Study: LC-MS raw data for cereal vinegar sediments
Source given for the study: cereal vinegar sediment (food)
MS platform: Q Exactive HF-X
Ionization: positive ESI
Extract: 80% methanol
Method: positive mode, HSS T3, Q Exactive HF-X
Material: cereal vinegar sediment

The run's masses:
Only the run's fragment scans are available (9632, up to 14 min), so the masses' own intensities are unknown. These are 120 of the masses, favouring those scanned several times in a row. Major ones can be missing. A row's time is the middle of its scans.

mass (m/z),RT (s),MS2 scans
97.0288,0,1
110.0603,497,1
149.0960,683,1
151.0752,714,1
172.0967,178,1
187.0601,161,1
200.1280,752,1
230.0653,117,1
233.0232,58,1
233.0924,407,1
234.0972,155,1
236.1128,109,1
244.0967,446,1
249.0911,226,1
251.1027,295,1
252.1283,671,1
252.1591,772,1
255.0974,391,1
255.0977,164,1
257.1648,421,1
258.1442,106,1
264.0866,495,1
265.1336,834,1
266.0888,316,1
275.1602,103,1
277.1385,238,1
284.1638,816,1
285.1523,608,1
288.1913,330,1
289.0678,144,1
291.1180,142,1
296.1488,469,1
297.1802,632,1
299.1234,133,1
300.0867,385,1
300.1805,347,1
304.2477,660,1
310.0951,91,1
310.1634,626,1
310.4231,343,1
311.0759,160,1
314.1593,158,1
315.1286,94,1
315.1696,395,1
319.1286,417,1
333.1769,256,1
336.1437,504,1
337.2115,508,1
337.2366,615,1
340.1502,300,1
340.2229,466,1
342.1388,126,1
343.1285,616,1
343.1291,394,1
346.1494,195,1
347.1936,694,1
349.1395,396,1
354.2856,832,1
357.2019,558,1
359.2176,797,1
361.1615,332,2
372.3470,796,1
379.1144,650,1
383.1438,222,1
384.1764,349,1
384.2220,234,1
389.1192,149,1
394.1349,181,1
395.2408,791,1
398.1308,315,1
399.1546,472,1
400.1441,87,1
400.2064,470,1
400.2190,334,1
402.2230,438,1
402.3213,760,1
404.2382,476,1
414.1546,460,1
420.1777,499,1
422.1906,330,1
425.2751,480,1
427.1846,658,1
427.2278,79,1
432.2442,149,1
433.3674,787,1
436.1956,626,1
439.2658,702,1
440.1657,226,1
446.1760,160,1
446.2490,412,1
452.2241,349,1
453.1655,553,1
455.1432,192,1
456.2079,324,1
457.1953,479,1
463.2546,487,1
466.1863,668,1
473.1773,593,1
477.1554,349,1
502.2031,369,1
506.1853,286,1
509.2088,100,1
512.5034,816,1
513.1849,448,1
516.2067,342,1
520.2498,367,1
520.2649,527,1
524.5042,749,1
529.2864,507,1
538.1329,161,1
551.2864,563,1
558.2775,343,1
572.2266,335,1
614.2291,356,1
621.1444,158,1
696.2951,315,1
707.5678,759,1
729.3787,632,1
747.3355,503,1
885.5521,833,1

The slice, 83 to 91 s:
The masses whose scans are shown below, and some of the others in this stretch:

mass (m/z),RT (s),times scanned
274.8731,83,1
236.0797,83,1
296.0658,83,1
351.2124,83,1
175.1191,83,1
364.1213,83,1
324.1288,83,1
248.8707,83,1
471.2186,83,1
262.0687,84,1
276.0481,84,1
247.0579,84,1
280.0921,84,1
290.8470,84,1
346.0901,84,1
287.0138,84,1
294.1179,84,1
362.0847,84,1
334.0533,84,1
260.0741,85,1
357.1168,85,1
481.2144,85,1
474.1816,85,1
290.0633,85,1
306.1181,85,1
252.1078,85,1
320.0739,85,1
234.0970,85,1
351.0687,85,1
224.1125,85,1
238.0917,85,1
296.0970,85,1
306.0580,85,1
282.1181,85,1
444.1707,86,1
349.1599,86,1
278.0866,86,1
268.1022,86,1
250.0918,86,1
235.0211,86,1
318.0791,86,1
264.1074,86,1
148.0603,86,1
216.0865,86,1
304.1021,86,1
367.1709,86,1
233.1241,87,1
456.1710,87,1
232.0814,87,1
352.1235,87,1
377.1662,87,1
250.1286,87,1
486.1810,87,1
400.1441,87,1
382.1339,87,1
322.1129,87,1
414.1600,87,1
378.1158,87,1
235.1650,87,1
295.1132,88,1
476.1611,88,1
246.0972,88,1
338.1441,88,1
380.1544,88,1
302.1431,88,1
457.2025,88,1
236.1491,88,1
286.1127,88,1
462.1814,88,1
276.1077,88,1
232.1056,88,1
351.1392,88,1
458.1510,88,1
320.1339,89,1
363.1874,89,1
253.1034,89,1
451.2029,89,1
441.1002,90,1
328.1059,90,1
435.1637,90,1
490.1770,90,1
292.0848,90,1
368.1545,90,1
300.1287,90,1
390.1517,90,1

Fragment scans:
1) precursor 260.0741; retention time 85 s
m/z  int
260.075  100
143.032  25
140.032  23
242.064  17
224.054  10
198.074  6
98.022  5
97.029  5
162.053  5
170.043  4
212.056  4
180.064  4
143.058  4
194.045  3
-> C8H15NNaO7+; most likely C8H15NO7 as [M+Na]+. No structure assigned. Estimated probability 1.00.
Assigned peaks:
- 97.029 C5H5O2+
- 98.022 C2H5NNaO2+
- 140.032 C4H7NNaO3+
- 143.032 C4H8NaO4+
- 170.043 C5H9NNaO4+ loss of C3H6O3
- 180.064 C7H11NNaO3+ loss of CH4O4
- 198.074 C7H13NNaO4+ loss of CH2O3
- 242.064 C8H13NNaO6+ loss of H2O
- 260.075 C8H15NNaO7+ precursor

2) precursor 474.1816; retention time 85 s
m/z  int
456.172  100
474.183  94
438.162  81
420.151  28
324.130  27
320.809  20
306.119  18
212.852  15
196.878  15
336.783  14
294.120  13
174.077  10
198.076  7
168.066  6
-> C17H32NO14+; most likely C17H31NO14 as [M+H]+. No structure assigned. Estimated probability 0.93.
Assigned peaks:
- 168.066 C8H10NO3+
- 174.077 C7H12NO4+
- 198.076 C9H12NO4+
- 294.120 C11H20NO8+
- 306.119 C12H20NO8+
- 324.130 C12H22NO9+
- 420.151 C17H26NO11+ loss of 3 H2O
- 438.162 C17H28NO12+ loss of 2 H2O
- 456.172 C17H30NO13+ loss of H2O
- 474.183 C17H32NO14+ precursor

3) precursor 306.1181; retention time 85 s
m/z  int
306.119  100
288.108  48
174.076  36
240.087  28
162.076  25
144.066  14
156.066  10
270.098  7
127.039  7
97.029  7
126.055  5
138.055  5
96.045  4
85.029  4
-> Composition C12H20NO8+; not identified further. Estimated probability 1.00.
Assigned peaks:
- 85.029 C4H5O2+
- 96.045 C5H6NO+
- 97.029 C5H5O2+
- 126.055 C6H8NO2+
- 127.039 C6H7O3+
- 138.055 C7H8NO2+
- 144.066 C6H10NO3+
- 156.066 C7H10NO3+
- 162.076 C6H12NO4+
- 174.076 C7H12NO4+
- 240.087 C11H14NO5+
- 270.098 C12H16NO6+ loss of 2 H2O
- 288.108 C12H18NO7+ loss of H2O
- 306.119 C12H20NO8+ precursor

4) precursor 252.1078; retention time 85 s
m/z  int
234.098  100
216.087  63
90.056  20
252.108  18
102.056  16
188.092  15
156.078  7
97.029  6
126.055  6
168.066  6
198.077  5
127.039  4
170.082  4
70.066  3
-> C9H18NO7+; most likely C9H17NO7 as [M+H]+. No structure assigned. Estimated probability 0.98.
Assigned peaks:
- 90.056 C3H8NO2+
- 97.029 C5H5O2+
- 102.056 C4H8NO2+
- 126.055 C6H8NO2+
- 127.039 C6H7O3+
- 168.066 C8H10NO3+
- 170.082 C8H12NO3+
- 188.092 C8H14NO4+ loss of CH2O2 + H2O
- 198.077 C9H12NO4+ loss of 3 H2O
- 216.087 C9H14NO5+ loss of 2 H2O
- 234.098 C9H16NO6+ loss of H2O
- 252.108 C9H18NO7+ precursor
Possible structures for C9H17NO7 [M+H]+ (probability):
- N-(1-Deoxy-1-fructosyl)alanine, CC(NCC1(O)OC(CO)C(O)C1O)C(=O)O (0.21)
- N-(1-deoxy-fructopyranos-1-yl)-alanine betaine, CC(NCC1(O)OCC(O)C(O)C1O)C(=O)O (0.16)
- CC(NC(C=O)C(O)C(O)C(O)CO)C(=O)O (0.14)
- CC(NCC(=O)C(O)C(O)C(O)CO)C(=O)O (0.04)
- something else (0.45)

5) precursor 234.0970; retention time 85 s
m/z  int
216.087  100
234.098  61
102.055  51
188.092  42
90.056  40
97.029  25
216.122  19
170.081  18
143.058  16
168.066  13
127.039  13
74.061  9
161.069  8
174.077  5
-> Elutes with scan 4, and the two masses fit one molecule, C9H17NO7, as [M+H]+ there and [M+H-H2O]+ here. So this ion is probably C9H16NO6+.
Assigned peaks:
- 74.061 C3H8NO+
- 90.056 C3H8NO2+
- 97.029 C5H5O2+
- 102.055 C4H8NO2+
- 127.039 C6H7O3+
- 168.066 C8H10NO3+
- 170.081 C8H12NO3+ loss of CH2O2 + H2O
- 174.077 C7H12NO4+ loss of C2H4O2
- 188.092 C8H14NO4+ loss of CH2O2
- 216.087 C9H14NO5+ loss of H2O
- 234.098 C9H16NO6+ precursor

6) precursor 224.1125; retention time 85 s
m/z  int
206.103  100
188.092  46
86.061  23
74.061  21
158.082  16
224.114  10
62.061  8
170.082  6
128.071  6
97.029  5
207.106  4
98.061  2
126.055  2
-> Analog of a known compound (CC(NC(C=O)C(O)C(O)C(O)CO)C(O)O); mass difference -30.0106, -CH2O. Likely C8H17NO6, observed as [M+H]+.
Assigned peaks:
- 62.061 C2H8NO+
- 74.061 C3H8NO+
- 86.061 C4H8NO+
- 97.029 C5H5O2+
- 98.061 C5H8NO+
- 126.055 C6H8NO2+
- 128.071 C6H10NO2+
- 158.082 C7H12NO3+
- 170.082 C8H12NO3+ loss of 3 H2O
- 188.092 C8H14NO4+ loss of 2 H2O
- 206.103 C8H16NO5+ loss of H2O
- 224.114 C8H18NO6+ precursor

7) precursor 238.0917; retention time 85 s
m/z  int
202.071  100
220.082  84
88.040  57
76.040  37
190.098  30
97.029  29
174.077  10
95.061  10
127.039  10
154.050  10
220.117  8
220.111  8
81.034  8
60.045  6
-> Appears at about the same time as scan 1, and the two masses fit one molecule, C8H15NO7, as [M+Na]+ there and [M+H]+ here. That would make the ion C8H16NO7+.
Assigned peaks:
- 60.045 C2H6NO+
- 76.040 C2H6NO2+
- 81.034 C5H5O+
- 88.040 C3H6NO2+
- 97.029 C5H5O2+
- 127.039 C6H7O3+
- 154.050 C7H8NO3+
- 174.077 C7H12NO4+ loss of CH2O2 + H2O
- 202.071 C8H12NO5+ loss of 2 H2O
- 220.082 C8H14NO6+ loss of H2O

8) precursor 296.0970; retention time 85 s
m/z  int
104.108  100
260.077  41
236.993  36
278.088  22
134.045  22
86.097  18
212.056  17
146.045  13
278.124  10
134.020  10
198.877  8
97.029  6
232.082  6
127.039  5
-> C10H18NO9+; most likely C10H17NO9 as [M+H]+. No structure assigned. Estimated probability 0.99.
Assigned peaks:
- 86.097 C5H12N+
- 97.029 C5H5O2+
- 104.108 C5H14NO+
- 127.039 C6H7O3+
- 134.045 C4H8NO4+
- 146.045 C5H8NO4+
- 212.056 C9H10NO5+
- 232.082 C9H14NO6+ loss of CH2O2 + H2O
- 260.077 C10H14NO7+ loss of 2 H2O
- 278.088 C10H16NO8+ loss of H2O

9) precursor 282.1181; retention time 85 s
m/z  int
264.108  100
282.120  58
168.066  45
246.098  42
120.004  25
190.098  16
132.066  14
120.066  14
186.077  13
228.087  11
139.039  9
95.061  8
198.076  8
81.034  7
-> C10H20NO8+; most likely C10H19NO8 as [M+H]+. No structure assigned. Estimated probability 1.00.
Assigned peaks:
- 81.034 C5H5O+
- 120.066 C4H10NO3+
- 132.066 C5H10NO3+
- 139.039 C7H7O3+
- 168.066 C8H10NO3+
- 186.077 C8H12NO4+
- 198.076 C9H12NO4+
- 228.087 C10H14NO5+ loss of 3 H2O
- 246.098 C10H16NO6+ loss of 2 H2O
- 264.108 C10H18NO7+ loss of H2O
- 282.120 C10H20NO8+ precursor

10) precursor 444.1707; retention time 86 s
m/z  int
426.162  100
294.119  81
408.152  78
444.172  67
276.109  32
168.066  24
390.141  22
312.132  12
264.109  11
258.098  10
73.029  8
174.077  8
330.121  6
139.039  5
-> C16H30NO13+; most likely C16H29NO13 as [M+H]+. No structure assigned. Estimated probability 0.97.
Assigned peaks:
- 73.029 C3H5O2+
- 139.039 C7H7O3+
- 168.066 C8H10NO3+
- 174.077 C7H12NO4+
- 264.109 C10H18NO7+
- 276.109 C11H18NO7+
- 294.119 C11H20NO8+
- 330.121 C14H20NO8+
- 390.141 C16H24NO10+ loss of 3 H2O
- 408.152 C16H26NO11+ loss of 2 H2O
- 426.162 C16H28NO12+ loss of H2O
- 444.172 C16H30NO13+ precursor

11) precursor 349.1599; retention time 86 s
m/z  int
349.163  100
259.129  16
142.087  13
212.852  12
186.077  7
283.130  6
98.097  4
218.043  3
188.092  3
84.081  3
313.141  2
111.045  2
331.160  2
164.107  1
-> Composition C14H25N2O8+; not identified further. Another ion of the same compound would help confirm this. Estimated probability 0.91.
Assigned peaks:
- 84.081 C5H10N+
- 98.097 C6H12N+
- 111.045 C6H7O2+
- 142.087 C7H12NO2+
- 164.107 C10H14NO+
- 186.077 C8H12NO4+
- 188.092 C8H14NO4+
- 218.043 C8H10O7+•
- 259.129 C11H19N2O5+ loss of C3H6O3
- 283.130 C13H19N2O5+
- 313.141 C14H21N2O6+ loss of 2 H2O
- 349.163 C14H25N2O8+ precursor

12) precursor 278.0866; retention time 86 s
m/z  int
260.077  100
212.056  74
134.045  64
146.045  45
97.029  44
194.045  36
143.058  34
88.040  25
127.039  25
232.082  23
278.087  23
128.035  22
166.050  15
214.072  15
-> Elutes with scan 8, and the two masses fit one molecule, C10H17NO9, as [M+H]+ there and [M+H-H2O]+ here. The ion is then C10H16NO8+.
Assigned peaks:
- 88.040 C3H6NO2+
- 97.029 C5H5O2+
- 127.039 C6H7O3+
- 128.035 C5H6NO3+
- 134.045 C4H8NO4+
- 146.045 C5H8NO4+
- 166.050 C8H8NO3+
- 194.045 C9H8NO4+
- 212.056 C9H10NO5+
- 214.072 C9H12NO5+ loss of CH2O2 + H2O
- 232.082 C9H14NO6+ loss of CH2O2
- 260.077 C10H14NO7+ loss of H2O
- 278.087 C10H16NO8+ precursor

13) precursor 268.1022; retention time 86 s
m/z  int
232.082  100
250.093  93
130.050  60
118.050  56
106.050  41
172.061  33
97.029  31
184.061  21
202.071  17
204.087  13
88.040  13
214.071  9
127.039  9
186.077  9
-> C9H18NO8+; most likely C9H17NO8 as [M+H]+. No structure assigned. Estimated probability 1.00.
Assigned peaks:
- 88.040 C3H6NO2+
- 97.029 C5H5O2+
- 106.050 C3H8NO3+
- 118.050 C4H8NO3+
- 127.039 C6H7O3+
- 130.050 C5H8NO3+
- 172.061 C7H10NO4+
- 184.061 C8H10NO4+
- 186.077 C8H12NO4+
- 202.071 C8H12NO5+
- 204.087 C8H14NO5+ loss of CH2O2 + H2O
- 214.071 C9H12NO5+ loss of 3 H2O
- 232.082 C9H14NO6+ loss of 2 H2O
- 250.093 C9H16NO7+ loss of H2O
Possible structures for C9H17NO8 [M+H]+ (probability):
- N-(1-Deoxy-1-fructosyl)serine, O=C(O)C(CO)NCC1(O)OC(CO)C(O)C1O (0.11)
- something else (0.89)

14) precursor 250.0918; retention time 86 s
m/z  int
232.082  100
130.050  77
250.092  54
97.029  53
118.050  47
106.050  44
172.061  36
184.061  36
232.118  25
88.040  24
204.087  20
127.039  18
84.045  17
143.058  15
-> Composition C9H16NO7+; not identified further. Estimated probability 1.00.
Assigned peaks:
- 84.045 C4H6NO+
- 88.040 C3H6NO2+
- 97.029 C5H5O2+
- 106.050 C3H8NO3+
- 118.050 C4H8NO3+
- 127.039 C6H7O3+
- 130.050 C5H8NO3+
- 172.061 C7H10NO4+ loss of C2H6O3
- 184.061 C8H10NO4+
- 204.087 C8H14NO5+ loss of CH2O2
- 232.082 C9H14NO6+ loss of H2O
- 250.092 C9H16NO7+ precursor
Possible structures for C9H17NO8 [M+H-H2O]+ (probability):
- N-(1-Deoxy-1-fructosyl)serine, O=C(O)C(CO)NCC1(O)OC(CO)C(O)C1O (0.06)
- O=C(O)C(CO)NCC(=O)C(O)C(O)C(O)CO (0.05)
- O=C(O)C(CO)NCC1(O)OCC(O)C(O)C1O (0.05)
- O=CC(NC(CO)C(=O)O)C(O)C(O)C(O)CO (in silico) (0.03)
- something else (0.81)

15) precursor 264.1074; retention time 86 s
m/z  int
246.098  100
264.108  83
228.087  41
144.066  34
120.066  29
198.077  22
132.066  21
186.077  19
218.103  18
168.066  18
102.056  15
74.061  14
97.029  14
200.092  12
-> Elutes with scan 9, and together they fit one molecule, C10H19NO8, as [M+H]+ there and [M+H-H2O]+ here. That would make the ion C10H18NO7+.
Assigned peaks:
- 74.061 C3H8NO+
- 97.029 C5H5O2+
- 102.056 C4H8NO2+
- 120.066 C4H10NO3+
- 132.066 C5H10NO3+
- 144.066 C6H10NO3+
- 168.066 C8H10NO3+
- 186.077 C8H12NO4+ loss of C2H6O3
- 198.077 C9H12NO4+
- 200.092 C9H14NO4+ loss of CH2O2 + H2O
- 218.103 C9H16NO5+ loss of CH2O2
- 228.087 C10H14NO5+ loss of 2 H2O
- 246.098 C10H16NO6+ loss of H2O
- 264.108 C10H18NO7+ precursor

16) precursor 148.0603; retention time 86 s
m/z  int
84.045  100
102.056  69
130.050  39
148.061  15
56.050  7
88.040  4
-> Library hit: glutamic acid; C5H9NO4; [M+H]+; NC(CCC(=O)O)C(=O)O.
Assigned peaks:
- 56.050 C3H6N+ loss of C2H4O4
- 84.045 C4H6NO+ loss of CH2O2 + H2O
- 102.056 C4H8NO2+ loss of CH2O2
- 130.050 C5H8NO3+ loss of H2O
- 148.061 C5H10NO4+ precursor

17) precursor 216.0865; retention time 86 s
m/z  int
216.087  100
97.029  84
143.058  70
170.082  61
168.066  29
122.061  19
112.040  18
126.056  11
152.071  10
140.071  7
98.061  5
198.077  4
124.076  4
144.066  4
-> Comes out with scan 4, and the two masses fit one molecule, C9H17NO7, as [M+H]+ there and [M+H-2H2O]+ here. The ion is then C9H14NO5+.
Assigned peaks:
- 97.029 C5H5O2+
- 98.061 C5H8NO+
- 112.040 C5H6NO2+
- 122.061 C7H8NO+ loss of C2H6O4
- 124.076 C7H10NO+ loss of C2H4O4
- 126.056 C6H8NO2+ loss of C3H6O3
- 140.071 C7H10NO2+ loss of C2H4O3
- 144.066 C6H10NO3+ loss of C3H4O2
- 152.071 C8H10NO2+ loss of CH2O2 + H2O
- 168.066 C8H10NO3+ loss of CH4O2
- 170.082 C8H12NO3+ loss of CH2O2
- 198.077 C9H12NO4+ loss of H2O
- 216.087 C9H14NO5+ precursor

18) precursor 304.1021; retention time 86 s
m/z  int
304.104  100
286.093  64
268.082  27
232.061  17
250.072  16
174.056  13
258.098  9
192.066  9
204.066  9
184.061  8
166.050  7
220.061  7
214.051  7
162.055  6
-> Composition C12H18NO8+; not identified further. Estimated probability 1.00.
Assigned peaks:
- 162.055 C9H8NO2+
- 166.050 C8H8NO3+
- 174.056 C10H8NO2+
- 184.061 C8H10NO4+
- 192.066 C10H10NO3+
- 204.066 C11H10NO3+
- 214.051 C12H8NO3+
- 220.061 C11H10NO4+
- 232.061 C12H10NO4+
- 250.072 C12H12NO5+ loss of 3 H2O
- 258.098 C11H16NO6+ loss of CH2O2
- 268.082 C12H14NO6+ loss of 2 H2O
- 286.093 C12H16NO7+ loss of H2O
- 304.104 C12H18NO8+ precursor

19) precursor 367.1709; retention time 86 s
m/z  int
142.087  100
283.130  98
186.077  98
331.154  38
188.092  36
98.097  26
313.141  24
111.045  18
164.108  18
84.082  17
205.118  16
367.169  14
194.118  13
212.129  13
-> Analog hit: fructosyl-lysine | NC(CCCCNCC(=O)C(O)C(O)C(O)CO)C(=O)O | [M+H]+ | delta +58.0055 | +C2H2O2. Ion C14H27N2O9+, neutral C14H26N2O9. The link is tentative.
Assigned peaks:
- 84.082 C5H10N+
- 98.097 C6H12N+
- 111.045 C6H7O2+
- 142.087 C7H12NO2+
- 164.108 C10H14NO+
- 186.077 C8H12NO4+
- 188.092 C8H14NO4+
- 194.118 C11H16NO2+
- 205.118 C8H17N2O4+
- 212.129 C11H18NO3+
- 283.130 C13H19N2O5+
- 313.141 C14H21N2O6+ loss of 3 H2O
- 367.169 C14H27N2O9+ precursor

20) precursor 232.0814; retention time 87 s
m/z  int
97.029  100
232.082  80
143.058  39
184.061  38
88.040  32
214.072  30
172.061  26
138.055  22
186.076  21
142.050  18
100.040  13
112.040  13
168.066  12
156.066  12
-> Elutes with scan 13, and together they fit one molecule, C9H17NO8, as [M+H]+ there and [M+H-2H2O]+ here. The ion is then C9H14NO6+.
Assigned peaks:
- 88.040 C3H6NO2+
- 97.029 C5H5O2+
- 100.040 C4H6NO2+
- 112.040 C5H6NO2+
- 138.055 C7H8NO2+ loss of C2H6O4
- 142.050 C6H8NO3+ loss of C3H6O3
- 156.066 C7H10NO3+ loss of C2H4O3
- 168.066 C8H10NO3+ loss of CH2O2 + H2O
- 172.061 C7H10NO4+ loss of C2H4O2
- 184.061 C8H10NO4+ loss of CH4O2
- 186.076 C8H12NO4+ loss of CH2O2
- 214.072 C9H12NO5+ loss of H2O
- 232.082 C9H14NO6+ precursor

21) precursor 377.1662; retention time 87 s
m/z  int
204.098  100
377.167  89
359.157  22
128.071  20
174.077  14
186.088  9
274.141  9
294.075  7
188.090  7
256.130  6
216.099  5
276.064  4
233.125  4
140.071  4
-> C14H25N4O8+; most likely C14H24N4O8 as [M+H]+. No structure assigned. Estimated probability 0.91.
Assigned peaks:
- 128.071 C6H10NO2+
- 174.077 C7H12NO4+
- 186.088 C7H12N3O3+
- 204.098 C7H14N3O4+
- 216.099 C8H14N3O4+
- 233.125 C8H17N4O4+
- 256.130 C11H18N3O4+
- 274.141 C11H20N3O5+
- 377.167 C14H25N4O8+ precursor

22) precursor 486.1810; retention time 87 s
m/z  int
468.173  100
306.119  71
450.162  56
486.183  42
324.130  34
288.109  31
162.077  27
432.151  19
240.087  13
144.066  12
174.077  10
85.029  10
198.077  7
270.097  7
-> Composition C18H32NO14+; not identified further. Estimated probability 0.99.
Assigned peaks:
- 85.029 C4H5O2+
- 144.066 C6H10NO3+
- 162.077 C6H12NO4+
- 174.077 C7H12NO4+
- 198.077 C9H12NO4+
- 240.087 C11H14NO5+
- 288.109 C12H18NO7+
- 306.119 C12H20NO8+
- 324.130 C12H22NO9+
- 432.151 C18H26NO11+ loss of 3 H2O
- 450.162 C18H28NO12+ loss of 2 H2O
- 468.173 C18H30NO13+ loss of H2O
- 486.183 C18H32NO14+ precursor

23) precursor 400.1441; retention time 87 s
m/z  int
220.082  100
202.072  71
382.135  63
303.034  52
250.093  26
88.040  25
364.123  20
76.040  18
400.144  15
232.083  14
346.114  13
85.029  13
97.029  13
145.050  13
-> C14H26NO12+; most likely C14H25NO12 as [M+H]+. No structure assigned. Estimated probability 0.98.
Assigned peaks:
- 76.040 C2H6NO2+
- 85.029 C4H5O2+
- 88.040 C3H6NO2+
- 97.029 C5H5O2+
- 145.050 C6H9O4+
- 202.072 C8H12NO5+
- 220.082 C8H14NO6+
- 232.083 C9H14NO6+
- 250.093 C9H16NO7+
- 346.114 C14H20NO9+ loss of 3 H2O
- 400.144 C14H26NO12+ precursor

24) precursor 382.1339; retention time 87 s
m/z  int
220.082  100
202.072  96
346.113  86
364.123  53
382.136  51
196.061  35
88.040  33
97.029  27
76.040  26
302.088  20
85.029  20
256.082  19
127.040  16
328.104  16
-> Elutes with scan 23, and the two masses fit one molecule, C14H25NO12, as [M+H]+ there and [M+H-H2O]+ here. The ion is then C14H24NO11+.
Assigned peaks:
- 76.040 C2H6NO2+
- 85.029 C4H5O2+
- 88.040 C3H6NO2+
- 97.029 C5H5O2+
- 127.040 C6H7O3+
- 196.061 C9H10NO4+
- 202.072 C8H12NO5+
- 220.082 C8H14NO6+
- 256.082 C11H14NO6+
- 302.088 C12H16NO8+
- 328.104 C14H18NO8+ loss of 3 H2O
- 382.136 C14H24NO11+ precursor

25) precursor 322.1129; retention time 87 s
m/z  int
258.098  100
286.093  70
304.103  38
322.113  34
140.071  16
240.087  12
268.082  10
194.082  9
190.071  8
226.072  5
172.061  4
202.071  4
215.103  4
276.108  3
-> Composition C12H20NO9+; not identified further. Estimated probability 1.00.
Assigned peaks:
- 140.071 C7H10NO2+
- 172.061 C7H10NO4+
- 190.071 C7H12NO5+
- 194.082 C10H12NO3+
- 202.071 C8H12NO5+
- 226.072 C10H12NO5+
- 240.087 C11H14NO5+
- 258.098 C11H16NO6+ loss of CH2O2 + H2O
- 268.082 C12H14NO6+ loss of 3 H2O
- 286.093 C12H16NO7+ loss of 2 H2O
- 304.103 C12H18NO8+ loss of H2O
- 322.113 C12H20NO9+ precursor

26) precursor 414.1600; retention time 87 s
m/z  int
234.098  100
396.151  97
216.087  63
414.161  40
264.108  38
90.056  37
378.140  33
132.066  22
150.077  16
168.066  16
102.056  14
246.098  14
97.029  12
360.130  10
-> C15H28NO12+; most likely C15H27NO12 as [M+H]+. No structure assigned. Estimated probability 0.97.
Assigned peaks:
- 90.056 C3H8NO2+
- 97.029 C5H5O2+
- 102.056 C4H8NO2+
- 132.066 C5H10NO3+
- 150.077 C5H12NO4+
- 168.066 C8H10NO3+
- 216.087 C9H14NO5+
- 234.098 C9H16NO6+
- 246.098 C10H16NO6+
- 264.108 C10H18NO7+
- 360.130 C15H22NO9+ loss of 3 H2O
- 378.140 C15H24NO10+ loss of 2 H2O
- 396.151 C15H26NO11+ loss of H2O
- 414.161 C15H28NO12+ precursor

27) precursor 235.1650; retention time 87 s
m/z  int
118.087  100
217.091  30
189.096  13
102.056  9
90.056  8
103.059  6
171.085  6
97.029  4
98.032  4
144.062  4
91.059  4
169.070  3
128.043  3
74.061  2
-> Composition C10H23N2O4+; not identified further. Estimated probability 0.97.
Assigned peaks:
- 90.056 C3H8NO2+
- 97.029 C5H5O2+
- 102.056 C4H8NO2+
- 118.087 C5H12NO2+

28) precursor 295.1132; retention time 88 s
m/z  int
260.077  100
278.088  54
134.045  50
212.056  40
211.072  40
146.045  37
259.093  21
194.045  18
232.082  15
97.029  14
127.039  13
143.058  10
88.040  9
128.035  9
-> C10H19N2O8+; most likely C10H18N2O8 as [M+H]+. No structure assigned. Estimated probability 0.97. Likely class: Carboxylic acids and derivatives.
Assigned peaks:
- 88.040 C3H6NO2+
- 97.029 C5H5O2+
- 127.039 C6H7O3+
- 128.035 C5H6NO3+
- 134.045 C4H8NO4+
- 146.045 C5H8NO4+
- 194.045 C9H8NO4+
- 211.072 C9H11N2O4+
- 212.056 C9H10NO5+
- 232.082 C9H14NO6+ loss of CH5NO2
- 259.093 C10H15N2O6+ loss of 2 H2O
- 260.077 C10H14NO7+ loss of H2O + NH3
- 278.088 C10H16NO8+ loss of NH3
Possible structures for C10H18N2O8 [M+H]+ (probability):
- Fructose-asparagine, NC(=O)CC(NCC(=O)C(O)C(O)C(O)CO)C(=O)O (0.11)
- something else (0.89)

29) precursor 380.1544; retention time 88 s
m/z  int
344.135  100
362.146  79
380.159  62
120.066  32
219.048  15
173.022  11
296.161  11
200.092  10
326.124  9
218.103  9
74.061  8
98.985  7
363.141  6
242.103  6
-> Neutral losses: H2O to 362.146, 2 H2O to 344.135, C6H12O6 to 200.092. Low-mass fragments fit 120.066 C4H10NO3+.

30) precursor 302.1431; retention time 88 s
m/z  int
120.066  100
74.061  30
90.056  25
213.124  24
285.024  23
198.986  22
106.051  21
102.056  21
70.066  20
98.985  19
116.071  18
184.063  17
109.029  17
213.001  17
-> Low-mass fragments fit 120.066 C4H10NO3+, 116.071 C5H10NO2+, 109.029 C6H5O2+, 106.051 C3H8NO3+, 102.056 C4H8NO2+, 90.056 C3H8NO2+, 74.061 C3H8NO+, 70.066 C4H8N+. Commonly read as 70.066 (proline immonium), though other structures fit.

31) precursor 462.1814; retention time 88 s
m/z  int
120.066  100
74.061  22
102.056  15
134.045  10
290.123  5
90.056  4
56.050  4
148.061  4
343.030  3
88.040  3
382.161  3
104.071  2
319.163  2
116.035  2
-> Composition C16H32NO14+; not identified further. Another ion of the same compound would help confirm this. Estimated probability 0.95.
Assigned peaks:
- 74.061 C3H8NO+
- 90.056 C3H8NO2+
- 102.056 C4H8NO2+
- 120.066 C4H10NO3+
- 134.045 C4H8NO4+

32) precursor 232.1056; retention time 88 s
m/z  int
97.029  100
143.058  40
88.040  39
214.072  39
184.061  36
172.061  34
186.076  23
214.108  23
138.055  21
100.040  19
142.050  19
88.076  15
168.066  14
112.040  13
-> Low-mass fragments fit 138.055 C7H8NO2+, 112.040 C5H6NO2+, 100.040 C4H6NO2+, 97.029 C5H5O2+, 88.076 C4H10NO+, 88.040 C3H6NO2+.

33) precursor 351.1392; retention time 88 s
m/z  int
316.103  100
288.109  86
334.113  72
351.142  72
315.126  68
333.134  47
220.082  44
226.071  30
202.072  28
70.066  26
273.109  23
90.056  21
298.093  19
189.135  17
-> Best ion formula, uncertain: C13H23N2O9+. Estimated probability 0.80.
Assigned peaks:
- 70.066 C4H8N+
- 90.056 C3H8NO2+
- 202.072 C8H12NO5+
- 220.082 C8H14NO6+
- 226.071 C10H12NO5+
- 273.109 C11H17N2O6+ loss of C2H6O3
- 288.109 C12H18NO7+ loss of CH5NO2
- 298.093 C13H16NO7+ loss of 2 H2O + NH3
- 316.103 C13H18NO8+ loss of H2O + NH3
- 351.142 C13H23N2O9+ precursor

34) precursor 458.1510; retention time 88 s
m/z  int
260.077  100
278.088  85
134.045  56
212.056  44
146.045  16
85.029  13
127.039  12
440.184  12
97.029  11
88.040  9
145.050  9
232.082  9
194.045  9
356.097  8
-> C16H28NO14+; most likely C16H27NO14 as [M+H]+. No structure assigned. Estimated probability 1.00.
Assigned peaks:
- 85.029 C4H5O2+
- 88.040 C3H6NO2+
- 97.029 C5H5O2+
- 127.039 C6H7O3+
- 134.045 C4H8NO4+
- 145.050 C6H9O4+
- 146.045 C5H8NO4+
- 194.045 C9H8NO4+
- 212.056 C9H10NO5+
- 232.082 C9H14NO6+
- 260.077 C10H14NO7+
- 278.088 C10H16NO8+

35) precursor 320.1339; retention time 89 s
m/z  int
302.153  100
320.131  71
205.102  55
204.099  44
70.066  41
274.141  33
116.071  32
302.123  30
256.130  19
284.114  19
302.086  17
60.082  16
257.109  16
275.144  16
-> Best ion formula, uncertain: C13H22NO8+. Another ion of the same compound would help confirm this.

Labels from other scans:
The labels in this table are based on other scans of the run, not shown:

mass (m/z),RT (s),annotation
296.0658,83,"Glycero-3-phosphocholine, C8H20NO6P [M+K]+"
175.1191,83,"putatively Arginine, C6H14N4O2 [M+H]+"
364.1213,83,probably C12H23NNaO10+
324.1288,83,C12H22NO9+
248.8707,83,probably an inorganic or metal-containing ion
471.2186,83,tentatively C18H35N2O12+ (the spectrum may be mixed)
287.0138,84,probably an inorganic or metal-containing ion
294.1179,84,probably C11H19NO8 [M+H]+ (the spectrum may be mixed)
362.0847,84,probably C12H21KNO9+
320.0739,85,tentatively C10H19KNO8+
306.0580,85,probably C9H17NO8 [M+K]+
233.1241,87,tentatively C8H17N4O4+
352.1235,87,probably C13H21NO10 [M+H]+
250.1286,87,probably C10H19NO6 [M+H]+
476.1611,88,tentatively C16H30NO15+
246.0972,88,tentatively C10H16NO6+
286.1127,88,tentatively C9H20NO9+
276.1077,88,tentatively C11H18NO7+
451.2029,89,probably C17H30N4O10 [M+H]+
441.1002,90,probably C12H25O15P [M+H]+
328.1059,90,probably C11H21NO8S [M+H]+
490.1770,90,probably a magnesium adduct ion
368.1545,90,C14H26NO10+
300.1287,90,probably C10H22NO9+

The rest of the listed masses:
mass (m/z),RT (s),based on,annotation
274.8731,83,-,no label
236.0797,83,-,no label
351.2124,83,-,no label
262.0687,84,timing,probably [M+K]+ of the molecule that gives 224.1125 (C8H17NO6)
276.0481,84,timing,probably [M+K]+ of the molecule that gives 238.0917 (C8H15NO7)
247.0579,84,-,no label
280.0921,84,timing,probably [M+Na]+ of the molecule that gives 296.0658 (Glycero-3-phosphocholine)
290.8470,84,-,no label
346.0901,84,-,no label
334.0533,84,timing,probably [M+K]+ of the molecule that gives 296.0970 (C10H17NO9)
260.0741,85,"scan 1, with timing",probably [M+Na]+ of the molecule that gives 238.0917 (C8H15NO7)
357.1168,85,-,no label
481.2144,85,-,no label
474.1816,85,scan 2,probably C17H31NO14 [M+H]+
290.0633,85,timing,probably [M+K]+ of the molecule that gives 252.1078 (C9H17NO7)
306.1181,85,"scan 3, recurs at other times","C12H20NO8+ (perhaps background, or a peak's tail)"
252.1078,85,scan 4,probably C9H17NO7 [M+H]+
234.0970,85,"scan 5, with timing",probably [M+H-H2O]+ of the molecule that gives 252.1078 (C9H17NO7)
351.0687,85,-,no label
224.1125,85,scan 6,probably C8H17NO6 [M+H]+
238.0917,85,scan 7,probably C8H15NO7 [M+H]+
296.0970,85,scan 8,probably C10H17NO9 [M+H]+
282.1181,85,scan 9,probably C10H19NO8 [M+H]+
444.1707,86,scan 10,probably C16H29NO13 [M+H]+
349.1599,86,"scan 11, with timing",probably [M+H-H2O]+ of the molecule that gives 367.1709 (C14H26N2O9)
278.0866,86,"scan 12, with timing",probably [M+H-NH3]+ of the molecule that gives 295.1132 (C10H18N2O8)
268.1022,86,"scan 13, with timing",probably [M+H]+ of the molecule that gives 306.0580 (C9H17NO8)
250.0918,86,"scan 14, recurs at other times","C9H16NO7+ (perhaps background, or a peak's tail)"
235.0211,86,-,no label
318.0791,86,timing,probably [M+Na]+ of the molecule that gives 296.0970 (C10H17NO9)
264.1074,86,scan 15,C10H18NO7+
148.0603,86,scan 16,"putatively glutamic acid, C5H9NO4 [M+H]+"
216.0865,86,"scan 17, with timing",probably [M+H-2H2O]+ of the molecule that gives 252.1078 (C9H17NO7)
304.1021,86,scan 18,C12H18NO8+
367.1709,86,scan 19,probably C14H26N2O9 [M+H]+
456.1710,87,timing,probably [M+H-H2O]+ of the molecule that gives 474.1816 (C17H31NO14)
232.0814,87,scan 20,C9H14NO6+
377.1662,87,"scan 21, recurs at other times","probably C14H24N4O8 [M+H]+ (perhaps background, or a peak's tail)"
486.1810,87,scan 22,C18H32NO14+
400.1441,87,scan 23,probably C14H25NO12 [M+H]+
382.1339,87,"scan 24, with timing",probably [M+H-H2O]+ of the molecule that gives 400.1441 (C14H25NO12)
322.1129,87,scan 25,C12H20NO9+
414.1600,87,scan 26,probably C15H27NO12 [M+H]+
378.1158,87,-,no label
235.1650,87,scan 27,C10H23N2O4+
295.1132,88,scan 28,probably C10H18N2O8 [M+H]+
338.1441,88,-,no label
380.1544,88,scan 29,no label
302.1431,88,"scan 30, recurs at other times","no label (perhaps background, or a peak's tail)"
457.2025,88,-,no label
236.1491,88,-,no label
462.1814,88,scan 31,probably C16H32NO14+
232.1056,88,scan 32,no label
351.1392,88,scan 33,tentatively C13H23N2O9+
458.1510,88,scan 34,probably C16H27NO14 [M+H]+
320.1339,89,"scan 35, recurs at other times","tentatively C13H22NO8+ (perhaps background, or a peak's tail)"
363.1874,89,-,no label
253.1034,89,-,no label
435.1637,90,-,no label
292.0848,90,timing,probably [M+H-2H2O]+ of the molecule that gives 328.1059 (C11H21NO8S)
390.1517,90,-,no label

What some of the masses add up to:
- At 83 s, 2 masses probably come from one molecule, Glycero-3-phosphocholine (C8H20NO6P): 296.0658 [M+K]+ and 280.0921 [M+Na]+.
- At 85 s, 2 masses probably come from one molecule, C17H31NO14: 474.1816 [M+H]+ and 456.1710 [M+H-H2O]+.
- At 85 s, 4 masses probably come from one molecule, C9H17NO7: 252.1078 [M+H]+, 290.0633 [M+K]+, 234.0970 [M+H-H2O]+ and 216.0865 [M+H-2H2O]+.
- At 85 s, 2 masses probably come from one molecule, C8H17NO6: 224.1125 [M+H]+ and 262.0687 [M+K]+.
- At 85 s, 3 masses probably come from one molecule, C8H15NO7: 238.0917 [M+H]+, 260.0741 [M+Na]+ and 276.0481 [M+K]+.
- At 85 s, 3 masses probably come from one molecule, C10H17NO9: 296.0970 [M+H]+, 318.0791 [M+Na]+ and 334.0533 [M+K]+.
- At 85 s, 2 masses probably come from one molecule, C9H17NO8: 306.0580 [M+K]+ and 268.1022 [M+H]+.
- At 86 s, 2 masses probably come from one molecule, C14H26N2O9: 367.1709 [M+H]+ and 349.1599 [M+H-H2O]+.
- At 87 s, 2 masses probably come from one molecule, C14H25NO12: 400.1441 [M+H]+ and 382.1339 [M+H-H2O]+.
- At 88 s, 2 masses probably come from one molecule, C10H18N2O8: 295.1132 [M+H]+ and 278.0866 [M+H-NH3]+.
- At 90 s, 2 masses probably come from one molecule, C11H21NO8S: 328.1059 [M+H]+ and 292.0848 [M+H-2H2O]+.